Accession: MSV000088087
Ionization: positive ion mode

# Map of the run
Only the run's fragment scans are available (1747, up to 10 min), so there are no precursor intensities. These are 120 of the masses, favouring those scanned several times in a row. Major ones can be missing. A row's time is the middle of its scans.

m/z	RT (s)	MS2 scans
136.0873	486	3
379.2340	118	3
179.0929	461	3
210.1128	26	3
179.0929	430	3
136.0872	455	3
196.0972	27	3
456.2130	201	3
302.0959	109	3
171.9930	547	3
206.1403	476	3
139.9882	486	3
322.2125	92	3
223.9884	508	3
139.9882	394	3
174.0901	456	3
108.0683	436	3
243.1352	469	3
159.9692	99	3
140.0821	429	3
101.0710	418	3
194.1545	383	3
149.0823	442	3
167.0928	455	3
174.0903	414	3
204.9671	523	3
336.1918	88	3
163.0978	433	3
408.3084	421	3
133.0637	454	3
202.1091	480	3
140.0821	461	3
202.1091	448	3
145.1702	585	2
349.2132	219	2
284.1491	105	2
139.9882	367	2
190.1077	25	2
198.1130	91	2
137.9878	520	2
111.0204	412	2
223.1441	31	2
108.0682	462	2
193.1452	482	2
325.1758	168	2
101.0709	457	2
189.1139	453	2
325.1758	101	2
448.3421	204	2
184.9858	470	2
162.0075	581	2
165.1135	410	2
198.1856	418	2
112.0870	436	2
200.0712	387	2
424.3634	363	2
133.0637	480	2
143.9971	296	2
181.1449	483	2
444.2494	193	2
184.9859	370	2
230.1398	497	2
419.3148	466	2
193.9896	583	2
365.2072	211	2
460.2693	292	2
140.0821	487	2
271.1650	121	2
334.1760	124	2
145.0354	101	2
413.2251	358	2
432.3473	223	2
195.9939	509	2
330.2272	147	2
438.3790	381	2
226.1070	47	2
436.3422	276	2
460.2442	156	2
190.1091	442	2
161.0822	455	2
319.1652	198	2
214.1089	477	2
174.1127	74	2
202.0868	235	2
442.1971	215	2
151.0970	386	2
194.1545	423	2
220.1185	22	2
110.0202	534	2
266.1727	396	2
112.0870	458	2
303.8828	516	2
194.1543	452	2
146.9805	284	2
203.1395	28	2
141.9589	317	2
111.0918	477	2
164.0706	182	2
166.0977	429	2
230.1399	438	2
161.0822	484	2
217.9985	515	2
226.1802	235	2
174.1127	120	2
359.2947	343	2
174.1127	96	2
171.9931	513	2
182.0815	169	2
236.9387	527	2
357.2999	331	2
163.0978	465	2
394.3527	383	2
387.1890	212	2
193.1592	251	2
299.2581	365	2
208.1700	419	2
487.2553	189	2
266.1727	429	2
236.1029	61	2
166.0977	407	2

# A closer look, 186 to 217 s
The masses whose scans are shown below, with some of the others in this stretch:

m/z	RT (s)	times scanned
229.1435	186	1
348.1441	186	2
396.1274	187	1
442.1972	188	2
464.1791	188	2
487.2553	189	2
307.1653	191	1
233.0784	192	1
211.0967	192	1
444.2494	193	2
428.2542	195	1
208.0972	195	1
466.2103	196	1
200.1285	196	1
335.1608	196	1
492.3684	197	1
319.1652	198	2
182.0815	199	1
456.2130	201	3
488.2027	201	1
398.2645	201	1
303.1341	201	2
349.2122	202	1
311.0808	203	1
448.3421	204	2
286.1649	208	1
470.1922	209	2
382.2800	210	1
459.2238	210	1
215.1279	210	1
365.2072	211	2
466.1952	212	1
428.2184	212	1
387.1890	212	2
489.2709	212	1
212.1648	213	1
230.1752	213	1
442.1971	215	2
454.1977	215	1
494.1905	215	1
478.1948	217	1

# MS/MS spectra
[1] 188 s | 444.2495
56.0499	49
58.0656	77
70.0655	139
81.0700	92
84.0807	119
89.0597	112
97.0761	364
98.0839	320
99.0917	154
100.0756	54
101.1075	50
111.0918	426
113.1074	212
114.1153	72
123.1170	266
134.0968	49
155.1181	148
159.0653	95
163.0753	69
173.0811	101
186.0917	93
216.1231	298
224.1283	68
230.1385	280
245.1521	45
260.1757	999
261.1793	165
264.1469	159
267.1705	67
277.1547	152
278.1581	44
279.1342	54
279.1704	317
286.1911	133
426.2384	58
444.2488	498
C24H34N3O5+; most likely C24H33N3O5 as [M+H]+. No structure assigned.
Ranked candidates for C24H33N3O5 [M+H]+:
  COc1ccccc1OCC(O)C[N+]1([O-])CCN(CC(=O)Nc2c(C)cccc2C)CC1, p=0.22
  COc1ccccc1OCC(O)CN1CC[N+]([O-])(CC(=O)Nc2c(C)cccc2C)CC1, p=0.03
  none of these, p=0.75
Peak formulas, by exact mass:
  444.2488 C24H34N3O5+ precursor
  426.2384 C24H32N3O4+ (H2O lost)
  286.1911 C17H24N3O+
  279.1704 C15H23N2O3+
  279.1342 C14H19N2O4+
  277.1547 C15H21N2O3+
  267.1705 C14H23N2O3+
  264.1469 C14H20N2O3+•
  260.1757 C15H22N3O+
  230.1385 C11H20NO4+
  224.1283 C12H18NO3+
  216.1231 C10H18NO4+
  186.0917 C12H12NO+
  173.0811 C8H13O4+
  163.0753 C10H11O2+
  159.0653 C7H11O4+
  155.1181 C8H15N2O+
  134.0968 C9H12N+
  123.1170 C9H15+
  113.1074 C6H13N2+
  111.0918 C6H11N2+
  101.1075 C5H13N2+
  100.0756 C5H10NO+
  99.0917 C5H11N2+
  97.0761 C5H9N2+
  84.0807 C5H10N+
  81.0700 C6H9+
  70.0655 C4H8N+
  58.0656 C3H8N+
  56.0499 C3H6N+

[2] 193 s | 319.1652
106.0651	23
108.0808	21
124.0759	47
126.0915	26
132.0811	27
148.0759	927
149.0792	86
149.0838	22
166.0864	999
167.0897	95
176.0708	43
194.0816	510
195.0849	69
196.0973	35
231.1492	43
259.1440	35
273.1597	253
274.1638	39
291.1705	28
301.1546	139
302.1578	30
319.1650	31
C17H23N2O4+; most likely C17H22N2O4 as [M+H]+. No structure assigned.
Peak formulas, by exact mass:
  319.1650 C17H23N2O4+ precursor
  301.1546 C17H21N2O3+ (H2O lost)
  273.1597 C16H21N2O2+ (CH2O2 lost)
  231.1492 C14H19N2O+ (C3H4O3 lost)
  194.0816 C10H12NO3+
  176.0708 C10H10NO2+
  166.0864 C9H12NO2+
  148.0759 C9H10NO+
  124.0759 C7H10NO+

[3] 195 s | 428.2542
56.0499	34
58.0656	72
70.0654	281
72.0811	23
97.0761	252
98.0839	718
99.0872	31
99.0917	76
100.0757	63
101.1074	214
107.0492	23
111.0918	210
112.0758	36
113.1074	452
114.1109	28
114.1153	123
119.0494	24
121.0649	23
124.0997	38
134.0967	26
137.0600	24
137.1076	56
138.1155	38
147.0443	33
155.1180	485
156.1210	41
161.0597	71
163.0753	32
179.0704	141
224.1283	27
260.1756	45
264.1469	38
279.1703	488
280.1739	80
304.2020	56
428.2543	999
[M+H]+, C24H33N3O4, COc1ccccc1OCC(O)CN1CCN(CC(=O)Nc2c(C)cccc2C)CC1, Ranolazine [level 2].
Peak formulas, by exact mass:
  428.2543 C24H34N3O4+ precursor
  304.2020 C17H26N3O2+ (*CC(O)CN1CCN(CC(=O)Nc2c(C)cccc2C)CC1)
  279.1703 C15H23N2O3+ (*CN1CCN(CC(O)COc2ccccc2OC)CC1)
  260.1756 C15H22N3O+ (*CN1CCN(CC(=O)Nc2c(C)cccc2C)CC1)
  224.1283 C12H18NO3+
  179.0704 C10H11O3+
  163.0753 C10H11O2+
  161.0597 C10H9O2+
  155.1180 C8H15N2O+
  147.0443 C9H7O2+
  137.1076 C8H13N2+
  137.0600 C8H9O2+ (*COc1ccccc1OC)
  134.0967 C9H12N+
  121.0649 C8H9O+
  119.0494 C8H7O+
  113.1074 C6H13N2+
  112.0758 C6H10NO+
  111.0918 C6H11N2+
  107.0492 C7H7O+ (*c1ccccc1OC)
  101.1074 C5H13N2+
  100.0757 C5H10NO+
  99.0917 C5H11N2+
  97.0761 C5H9N2+
  72.0811 C4H10N+
  70.0654 C4H8N+
  58.0656 C3H8N+
  56.0499 C3H6N+

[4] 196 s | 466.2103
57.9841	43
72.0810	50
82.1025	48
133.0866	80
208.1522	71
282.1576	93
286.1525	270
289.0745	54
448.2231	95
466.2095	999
Comes out with scan 3, and together they fit one molecule, C24H33N3O4, as [M+H]+ there and [M+K]+ here. Best structure, with high confidence: Ranolazine, COc1ccccc1OCC(O)CN1CCN(CC(=O)Nc2c(C)cccc2C)CC1 (C24H33N3O4, [M+K]+). Class: Phenol ethers. Another ion of the same compound would help confirm this.
Peak formulas, by exact mass:
  466.2095 C24H33KN3O4+ precursor
  289.0745 C16H14KN2O+
  286.1525 C11H25KN3O3+
  282.1576 C12H25KN3O2+
  72.0810 C4H10N+

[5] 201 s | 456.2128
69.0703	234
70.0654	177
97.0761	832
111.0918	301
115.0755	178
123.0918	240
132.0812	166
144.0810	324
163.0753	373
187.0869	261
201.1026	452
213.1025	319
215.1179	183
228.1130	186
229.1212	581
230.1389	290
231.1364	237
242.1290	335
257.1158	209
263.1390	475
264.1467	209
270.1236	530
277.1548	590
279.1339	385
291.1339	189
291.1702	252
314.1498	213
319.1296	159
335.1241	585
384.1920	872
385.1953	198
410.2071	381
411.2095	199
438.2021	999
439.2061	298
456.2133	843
Tentative composition C24H30N3O6+.
Peak formulas, by exact mass:
  456.2133 C24H30N3O6+ precursor
  438.2021 C24H28N3O5+ (H2O lost)
  410.2071 C23H28N3O4+ (CH2O2 lost)
  384.1920 C21H26N3O4+ (C3H4O2 lost)
  335.1241 C16H19N2O6+
  319.1296 C16H19N2O5+
  314.1498 C17H20N3O3+
  291.1702 C16H23N2O3+
  291.1339 C15H19N2O4+
  279.1339 C14H19N2O4+
  277.1548 C15H21N2O3+
  270.1236 C15H16N3O2+
  264.1467 C14H20N2O3+•
  263.1390 C14H19N2O3+
  257.1158 C14H15N3O2+•
  242.1290 C14H16N3O+
  231.1364 C13H17N3O+•
  230.1389 C11H20NO4+
  229.1212 C13H15N3O+•
  228.1130 C13H14N3O+
  215.1179 C13H15N2O+
  213.1025 C13H13N2O+
  201.1026 C12H13N2O+
  187.0869 C11H11N2O+
  163.0753 C10H11O2+
  144.0810 C10H10N+
  132.0812 C9H10N+
  123.0918 C7H11N2+
  115.0755 C6H11O2+
  111.0918 C6H11N2+
  97.0761 C5H9N2+
  70.0654 C4H8N+
  69.0703 C5H9+

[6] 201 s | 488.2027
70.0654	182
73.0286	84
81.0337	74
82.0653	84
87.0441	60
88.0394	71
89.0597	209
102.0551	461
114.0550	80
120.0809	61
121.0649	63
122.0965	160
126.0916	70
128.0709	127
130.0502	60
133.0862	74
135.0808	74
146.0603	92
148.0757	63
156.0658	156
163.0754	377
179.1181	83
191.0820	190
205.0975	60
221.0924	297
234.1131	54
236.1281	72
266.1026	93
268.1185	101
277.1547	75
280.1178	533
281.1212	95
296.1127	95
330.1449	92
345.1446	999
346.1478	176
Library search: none. Formula candidates: C24H30N3O8+ 0.52. If right, neutral C24H29N3O8, [M+H]+. Assuming C24H30N3O8+: assigned ions: 345.1446 C18H21N2O5+, 330.1449 C17H20N3O4+, 296.1127 C14H18NO6+, 280.1178 C14H18NO5+, 277.1547 C15H21N2O3+, 268.1185 C13H18NO5+, 266.1026 C13H16NO5+, 236.1281 C13H18NO3+, 234.1131 C13H16NO3+, 221.0924 C11H13N2O3+, 205.0975 C11H13N2O2+, 191.0820 C10H11N2O2+, 179.1181 C10H15N2O+, 163.0754 C10H11O2+, 156.0658 C7H10NO3+, 148.0757 C9H10NO+, 146.0603 C9H8NO+, 135.0808 C9H11O+, 133.0862 C6H13O3+, 130.0502 C5H8NO3+, 128.0709 C6H10NO2+, 126.0916 C7H12NO+, 122.0965 C8H12N+, 121.0649 C8H9O+, 120.0809 C8H10N+, 114.0550 C5H8NO2+, 102.0551 C4H8NO2+, 89.0597 C4H9O2+, 88.0394 C3H6NO2+, 87.0441 C4H7O2+, 82.0653 C5H8N+, 81.0337 C5H5O+, 73.0286 C3H5O2+, 70.0654 C4H8N+.

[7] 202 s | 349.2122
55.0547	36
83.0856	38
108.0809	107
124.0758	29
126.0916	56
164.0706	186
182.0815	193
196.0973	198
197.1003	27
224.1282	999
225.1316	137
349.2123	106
Tentative composition C19H29N2O4+. Another ion of the same compound would help confirm this.
Peak formulas, by exact mass:
  349.2123 C19H29N2O4+ precursor
  224.1282 C12H18NO3+
  196.0973 C10H14NO3+
  182.0815 C9H12NO3+
  164.0706 C9H10NO2+
  126.0916 C7H12NO+
  108.0809 C7H10N+

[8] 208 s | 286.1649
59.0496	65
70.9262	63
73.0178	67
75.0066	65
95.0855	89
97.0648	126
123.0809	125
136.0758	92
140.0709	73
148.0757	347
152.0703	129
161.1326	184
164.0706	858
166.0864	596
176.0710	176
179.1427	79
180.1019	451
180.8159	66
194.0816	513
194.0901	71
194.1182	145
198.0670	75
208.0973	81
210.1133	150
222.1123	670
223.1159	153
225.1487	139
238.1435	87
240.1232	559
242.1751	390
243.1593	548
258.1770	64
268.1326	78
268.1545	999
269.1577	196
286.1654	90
Composition C14H24NO5+; not identified further.
Peak formulas, by exact mass:
  286.1654 C14H24NO5+ precursor
  268.1545 C14H22NO4+ (H2O lost)
  243.1593 C13H23O4+ (HNCO lost)
  242.1751 C13H24NO3+ (CO2 lost)
  240.1232 C12H18NO4+ (C2H6O lost)
  238.1435 C13H20NO3+ (CH4O2 lost)
  225.1487 C13H21O3+ (CH3NO2 lost)
  222.1123 C12H16NO3+
  210.1133 C11H16NO3+ (C3H8O2 lost)
  208.0973 C11H14NO3+
  194.1182 C11H16NO2+ (C3H8O3 lost)
  180.1019 C10H14NO2+
  179.1427 C12H19O+
  166.0864 C9H12NO2+
  161.1326 C12H17+
  152.0703 C8H10NO2+
  148.0757 C9H10NO+
  140.0709 C7H10NO2+
  136.0758 C8H10NO+
  123.0809 C8H11O+
  97.0648 C6H9O+
  95.0855 C7H11+
  59.0496 C3H7O+

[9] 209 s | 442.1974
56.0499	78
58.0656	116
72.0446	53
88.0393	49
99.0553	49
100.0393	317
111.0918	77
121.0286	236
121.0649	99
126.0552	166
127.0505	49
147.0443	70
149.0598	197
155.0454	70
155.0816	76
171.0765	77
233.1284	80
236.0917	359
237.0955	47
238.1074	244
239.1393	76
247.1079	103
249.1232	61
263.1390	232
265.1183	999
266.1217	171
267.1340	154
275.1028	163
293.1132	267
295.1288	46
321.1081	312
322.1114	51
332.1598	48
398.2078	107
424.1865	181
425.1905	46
C23H28N3O6+; most likely C23H27N3O6 as [M+H]+. No structure assigned.
Peak formulas, by exact mass:
  424.1865 C23H26N3O5+ (H2O lost)
  398.2078 C22H28N3O4+ (CO2 lost)
  321.1081 C15H17N2O6+
  295.1288 C14H19N2O5+
  293.1132 C14H17N2O5+
  275.1028 C14H15N2O4+
  267.1340 C13H19N2O4+
  265.1183 C13H17N2O4+
  263.1390 C14H19N2O3+
  249.1232 C13H17N2O3+
  247.1079 C13H15N2O3+
  239.1393 C12H19N2O3+
  238.1074 C12H16NO4+
  236.0917 C12H14NO4+
  233.1284 C13H17N2O2+
  171.0765 C7H11N2O3+
  155.0816 C7H11N2O2+
  155.0454 C6H7N2O3+
  149.0598 C9H9O2+
  147.0443 C9H7O2+
  127.0505 C5H7N2O2+
  126.0552 C6H8NO2+
  121.0649 C8H9O+
  121.0286 C7H5O2+
  111.0918 C6H11N2+
  100.0393 C4H6NO2+
  99.0553 C4H7N2O+
  88.0393 C3H6NO2+
  72.0446 C3H6NO+
  58.0656 C3H8N+
  56.0499 C3H6N+

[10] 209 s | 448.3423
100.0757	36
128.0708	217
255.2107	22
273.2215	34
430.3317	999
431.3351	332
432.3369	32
Composition C27H46NO4+; not identified further. Class: Steroids and steroid derivatives.
Peak formulas, by exact mass:
  430.3317 C27H44NO3+ (H2O lost)
  128.0708 C6H10NO2+

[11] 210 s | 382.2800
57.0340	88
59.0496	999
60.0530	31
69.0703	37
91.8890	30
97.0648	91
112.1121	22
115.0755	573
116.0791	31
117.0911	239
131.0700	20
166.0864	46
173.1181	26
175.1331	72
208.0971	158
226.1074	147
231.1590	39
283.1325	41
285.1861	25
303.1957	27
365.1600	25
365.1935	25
C18H40NO7+; most likely C18H36O7 as [M+NH4]+. No structure assigned. Class: Organooxygen compounds.
Peak formulas, by exact mass:
  175.1331 C9H19O3+
  166.0864 C9H12NO2+
  117.0911 C6H13O2+
  115.0755 C6H11O2+
  97.0648 C6H9O+
  59.0496 C3H7O+
  57.0340 C3H5O+

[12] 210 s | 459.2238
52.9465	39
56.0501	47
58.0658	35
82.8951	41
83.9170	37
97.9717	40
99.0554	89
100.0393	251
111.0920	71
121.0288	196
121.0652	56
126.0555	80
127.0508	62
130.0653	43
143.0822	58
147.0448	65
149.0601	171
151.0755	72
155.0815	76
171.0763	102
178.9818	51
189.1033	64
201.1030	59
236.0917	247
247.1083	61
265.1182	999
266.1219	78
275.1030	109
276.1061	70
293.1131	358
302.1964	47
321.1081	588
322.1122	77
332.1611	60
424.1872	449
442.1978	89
Appears at about the same time as scan 9, and together they fit one molecule, C23H27N3O6, as [M+H]+ there and [M+NH4]+ here. So this ion is probably C23H31N4O6+.
Peak formulas, by exact mass:
  442.1978 C23H28N3O6+ (NH3 lost)
  424.1872 C23H26N3O5+ (H2O + NH3 lost)
  332.1611 C17H22N3O4+
  321.1081 C15H17N2O6+
  293.1131 C14H17N2O5+
  275.1030 C14H15N2O4+
  265.1182 C13H17N2O4+
  247.1083 C13H15N2O3+
  236.0917 C12H14NO4+
  201.1030 C12H13N2O+
  189.1033 C11H13N2O+
  171.0763 C7H11N2O3+
  155.0815 C7H11N2O2+
  151.0755 C9H11O2+
  149.0601 C9H9O2+
  147.0448 C9H7O2+
  143.0822 C6H11N2O2+
  130.0653 C9H8N+
  127.0508 C5H7N2O2+
  126.0555 C6H8NO2+
  121.0652 C8H9O+
  121.0288 C7H5O2+
  111.0920 C6H11N2+
  100.0393 C4H6NO2+
  99.0554 C4H7N2O+
  56.0501 C3H6N+

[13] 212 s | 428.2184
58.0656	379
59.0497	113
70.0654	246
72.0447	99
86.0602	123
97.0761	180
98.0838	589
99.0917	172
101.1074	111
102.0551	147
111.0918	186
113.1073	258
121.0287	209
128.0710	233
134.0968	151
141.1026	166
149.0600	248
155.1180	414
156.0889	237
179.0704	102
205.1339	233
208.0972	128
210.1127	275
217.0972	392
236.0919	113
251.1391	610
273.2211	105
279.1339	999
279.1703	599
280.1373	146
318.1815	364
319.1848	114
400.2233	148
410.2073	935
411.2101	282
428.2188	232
Tentative composition C23H30N3O5+.
Ranked candidates for C23H29N3O5 [M+H]+:
  Cc1cccc(C(=O)O)c1NC(=O)CN1CCN(CC(O)COc2ccccc2)CC1 (in silico), p=0.11
  none of these, p=0.89
Peak formulas, by exact mass:
  428.2188 C23H30N3O5+ precursor
  410.2073 C23H28N3O4+ (H2O lost)
  400.2233 C22H30N3O4+ (CO lost)
  318.1815 C17H24N3O3+
  279.1703 C15H23N2O3+
  279.1339 C14H19N2O4+
  251.1391 C13H19N2O3+
  236.0919 C12H14NO4+
  217.0972 C12H13N2O2+
  210.1127 C11H16NO3+
  208.0972 C11H14NO3+
  205.1339 C12H17N2O+
  179.0704 C10H11O3+
  155.1180 C8H15N2O+
  149.0600 C9H9O2+
  141.1026 C7H13N2O+
  134.0968 C9H12N+
  128.0710 C6H10NO2+
  121.0287 C7H5O2+
  113.1073 C6H13N2+
  111.0918 C6H11N2+
  102.0551 C4H8NO2+
  101.1074 C5H13N2+
  99.0917 C5H11N2+
  97.0761 C5H9N2+
  86.0602 C4H8NO+
  72.0447 C3H6NO+
  70.0654 C4H8N+
  59.0497 C3H7O+
  58.0656 C3H8N+

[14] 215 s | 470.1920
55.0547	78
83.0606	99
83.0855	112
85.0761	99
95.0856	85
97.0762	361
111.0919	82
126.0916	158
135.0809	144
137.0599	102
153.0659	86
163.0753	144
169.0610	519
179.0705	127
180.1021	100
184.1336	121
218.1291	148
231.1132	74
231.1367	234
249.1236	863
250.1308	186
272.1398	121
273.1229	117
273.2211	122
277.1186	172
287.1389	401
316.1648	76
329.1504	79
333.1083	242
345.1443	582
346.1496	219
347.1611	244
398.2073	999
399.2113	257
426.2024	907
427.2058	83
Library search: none. Formula candidates: C24H28N3O7+ 0.60. If right, neutral C24H27N3O7, [M+H]+. Assuming C24H28N3O7+: fragments: 426.2024 C23H28N3O5+, 398.2073 C22H28N3O4+, 347.1611 C18H23N2O5+, 345.1443 C18H21N2O5+, 333.1083 C16H17N2O6+, 329.1504 C18H21N2O4+, 287.1389 C16H19N2O3+, 277.1186 C14H17N2O4+, 273.1229 C15H17N2O3+, 272.1398 C15H18N3O2+, 249.1236 C13H17N2O3+, 231.1132 C13H15N2O2+, 218.1291 C12H16N3O+, 184.1336 C10H18NO2+, 180.1021 C10H14NO2+, 179.0705 C10H11O3+, 169.0610 C7H9N2O3+, 163.0753 C10H11O2+, 153.0659 C7H9N2O2+, 137.0599 C8H9O2+, 135.0809 C9H11O+, 126.0916 C7H12NO+, 111.0919 C6H11N2+, 97.0762 C5H9N2+, 95.0856 C7H11+, 85.0761 C4H9N2+, 83.0855 C6H11+, 83.0606 C4H7N2+, 55.0547 C4H7+. Precursor loses CO2 to 426.2024.

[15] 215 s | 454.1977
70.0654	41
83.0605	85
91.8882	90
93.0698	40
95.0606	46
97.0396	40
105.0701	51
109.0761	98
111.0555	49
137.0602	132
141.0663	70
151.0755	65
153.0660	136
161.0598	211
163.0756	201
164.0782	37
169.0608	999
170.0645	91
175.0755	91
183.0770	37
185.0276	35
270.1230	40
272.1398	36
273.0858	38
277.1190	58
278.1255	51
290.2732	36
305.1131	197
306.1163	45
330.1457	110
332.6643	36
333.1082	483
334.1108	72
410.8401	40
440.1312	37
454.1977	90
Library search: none. Formula candidates: C24H28N3O6+ 0.38. By mass alone: 169.0608 C7H9N2O3+, 153.0660 C7H9N2O2+, 151.0755 C9H11O2+, 141.0663 C6H9N2O2+, 137.0602 C8H9O2+, 109.0761 C6H9N2+, 105.0701 C8H9+, 83.0605 C4H7N2+.

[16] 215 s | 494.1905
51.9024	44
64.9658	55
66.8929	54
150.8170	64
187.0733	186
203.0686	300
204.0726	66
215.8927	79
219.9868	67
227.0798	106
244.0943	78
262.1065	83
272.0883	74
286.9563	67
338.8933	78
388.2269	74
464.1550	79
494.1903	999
Tentative composition C24H29N3NaO7+. Another ion of the same compound would help confirm this.
Peak formulas, by exact mass:
  494.1903 C24H29N3NaO7+ precursor
  464.1550 C23H25N2NaO7+•
  272.0883 C10H14N3O6+
  244.0943 C12H15NNaO3+
  227.0798 C11H12N2NaO2+
  203.0686 C10H12NaO3+
  187.0733 C10H12NaO2+

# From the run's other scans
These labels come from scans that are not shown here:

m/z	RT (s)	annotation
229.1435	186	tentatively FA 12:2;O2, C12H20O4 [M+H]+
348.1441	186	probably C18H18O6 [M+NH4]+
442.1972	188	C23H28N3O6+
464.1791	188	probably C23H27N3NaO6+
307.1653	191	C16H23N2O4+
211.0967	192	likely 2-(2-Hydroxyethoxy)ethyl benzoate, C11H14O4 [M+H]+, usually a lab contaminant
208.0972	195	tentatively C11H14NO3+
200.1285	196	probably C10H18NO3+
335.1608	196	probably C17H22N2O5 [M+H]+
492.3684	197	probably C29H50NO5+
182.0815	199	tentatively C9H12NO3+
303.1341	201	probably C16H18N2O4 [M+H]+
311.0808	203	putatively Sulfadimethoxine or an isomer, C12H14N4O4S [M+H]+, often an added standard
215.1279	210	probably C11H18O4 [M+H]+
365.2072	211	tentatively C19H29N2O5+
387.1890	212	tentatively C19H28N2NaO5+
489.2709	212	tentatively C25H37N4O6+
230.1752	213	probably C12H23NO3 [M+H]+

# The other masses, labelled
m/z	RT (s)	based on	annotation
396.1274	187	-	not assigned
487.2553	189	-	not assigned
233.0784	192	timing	probably [M+Na]+ of the molecule that gives 211.0967 (likely 2-(2-Hydroxyethoxy)ethyl benzoate), usually a lab contaminant
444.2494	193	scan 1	probably C24H33N3O5 [M+H]+
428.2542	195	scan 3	putatively Ranolazine, C24H33N3O4 [M+H]+
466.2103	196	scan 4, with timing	probably [M+K]+ of the molecule that gives 428.2542 (putatively Ranolazine)
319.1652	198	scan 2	probably C17H22N2O4 [M+H]+
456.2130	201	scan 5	tentatively C24H30N3O6+
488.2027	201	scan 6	not assigned
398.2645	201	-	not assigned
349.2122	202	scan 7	tentatively C19H29N2O4+
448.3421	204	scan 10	C27H46NO4+
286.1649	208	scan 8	C14H24NO5+
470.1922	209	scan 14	not assigned
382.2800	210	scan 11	probably C18H36O7 [M+NH4]+
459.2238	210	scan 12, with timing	probably [M+NH4]+ of the molecule that gives 442.1971 (C23H27N3O6)
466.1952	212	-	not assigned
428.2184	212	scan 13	tentatively C23H30N3O5+
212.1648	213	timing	probably [M+H-H2O]+ of the molecule that gives 230.1752 (C12H23NO3)
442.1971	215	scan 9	probably C23H27N3O6 [M+H]+
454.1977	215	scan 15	not assigned
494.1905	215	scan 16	tentatively C24H29N3NaO7+
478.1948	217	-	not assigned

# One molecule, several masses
- At 192 s, 2 masses probably come from one molecule, likely 2-(2-Hydroxyethoxy)ethyl benzoate (C11H14O4), usually a lab contaminant: 211.0967 [M+H]+ and 233.0784 [M+Na]+.
- At 195 s, 2 masses probably come from one molecule, putatively Ranolazine (C24H33N3O4): 428.2542 [M+H]+ and 466.2103 [M+K]+.
- At 213 s, 2 masses probably come from one molecule, C12H23NO3: 230.1752 [M+H]+ and 212.1648 [M+H-H2O]+.
- At 215 s, 2 masses probably come from one molecule, C23H27N3O6: 442.1971 [M+H]+ and 459.2238 [M+NH4]+.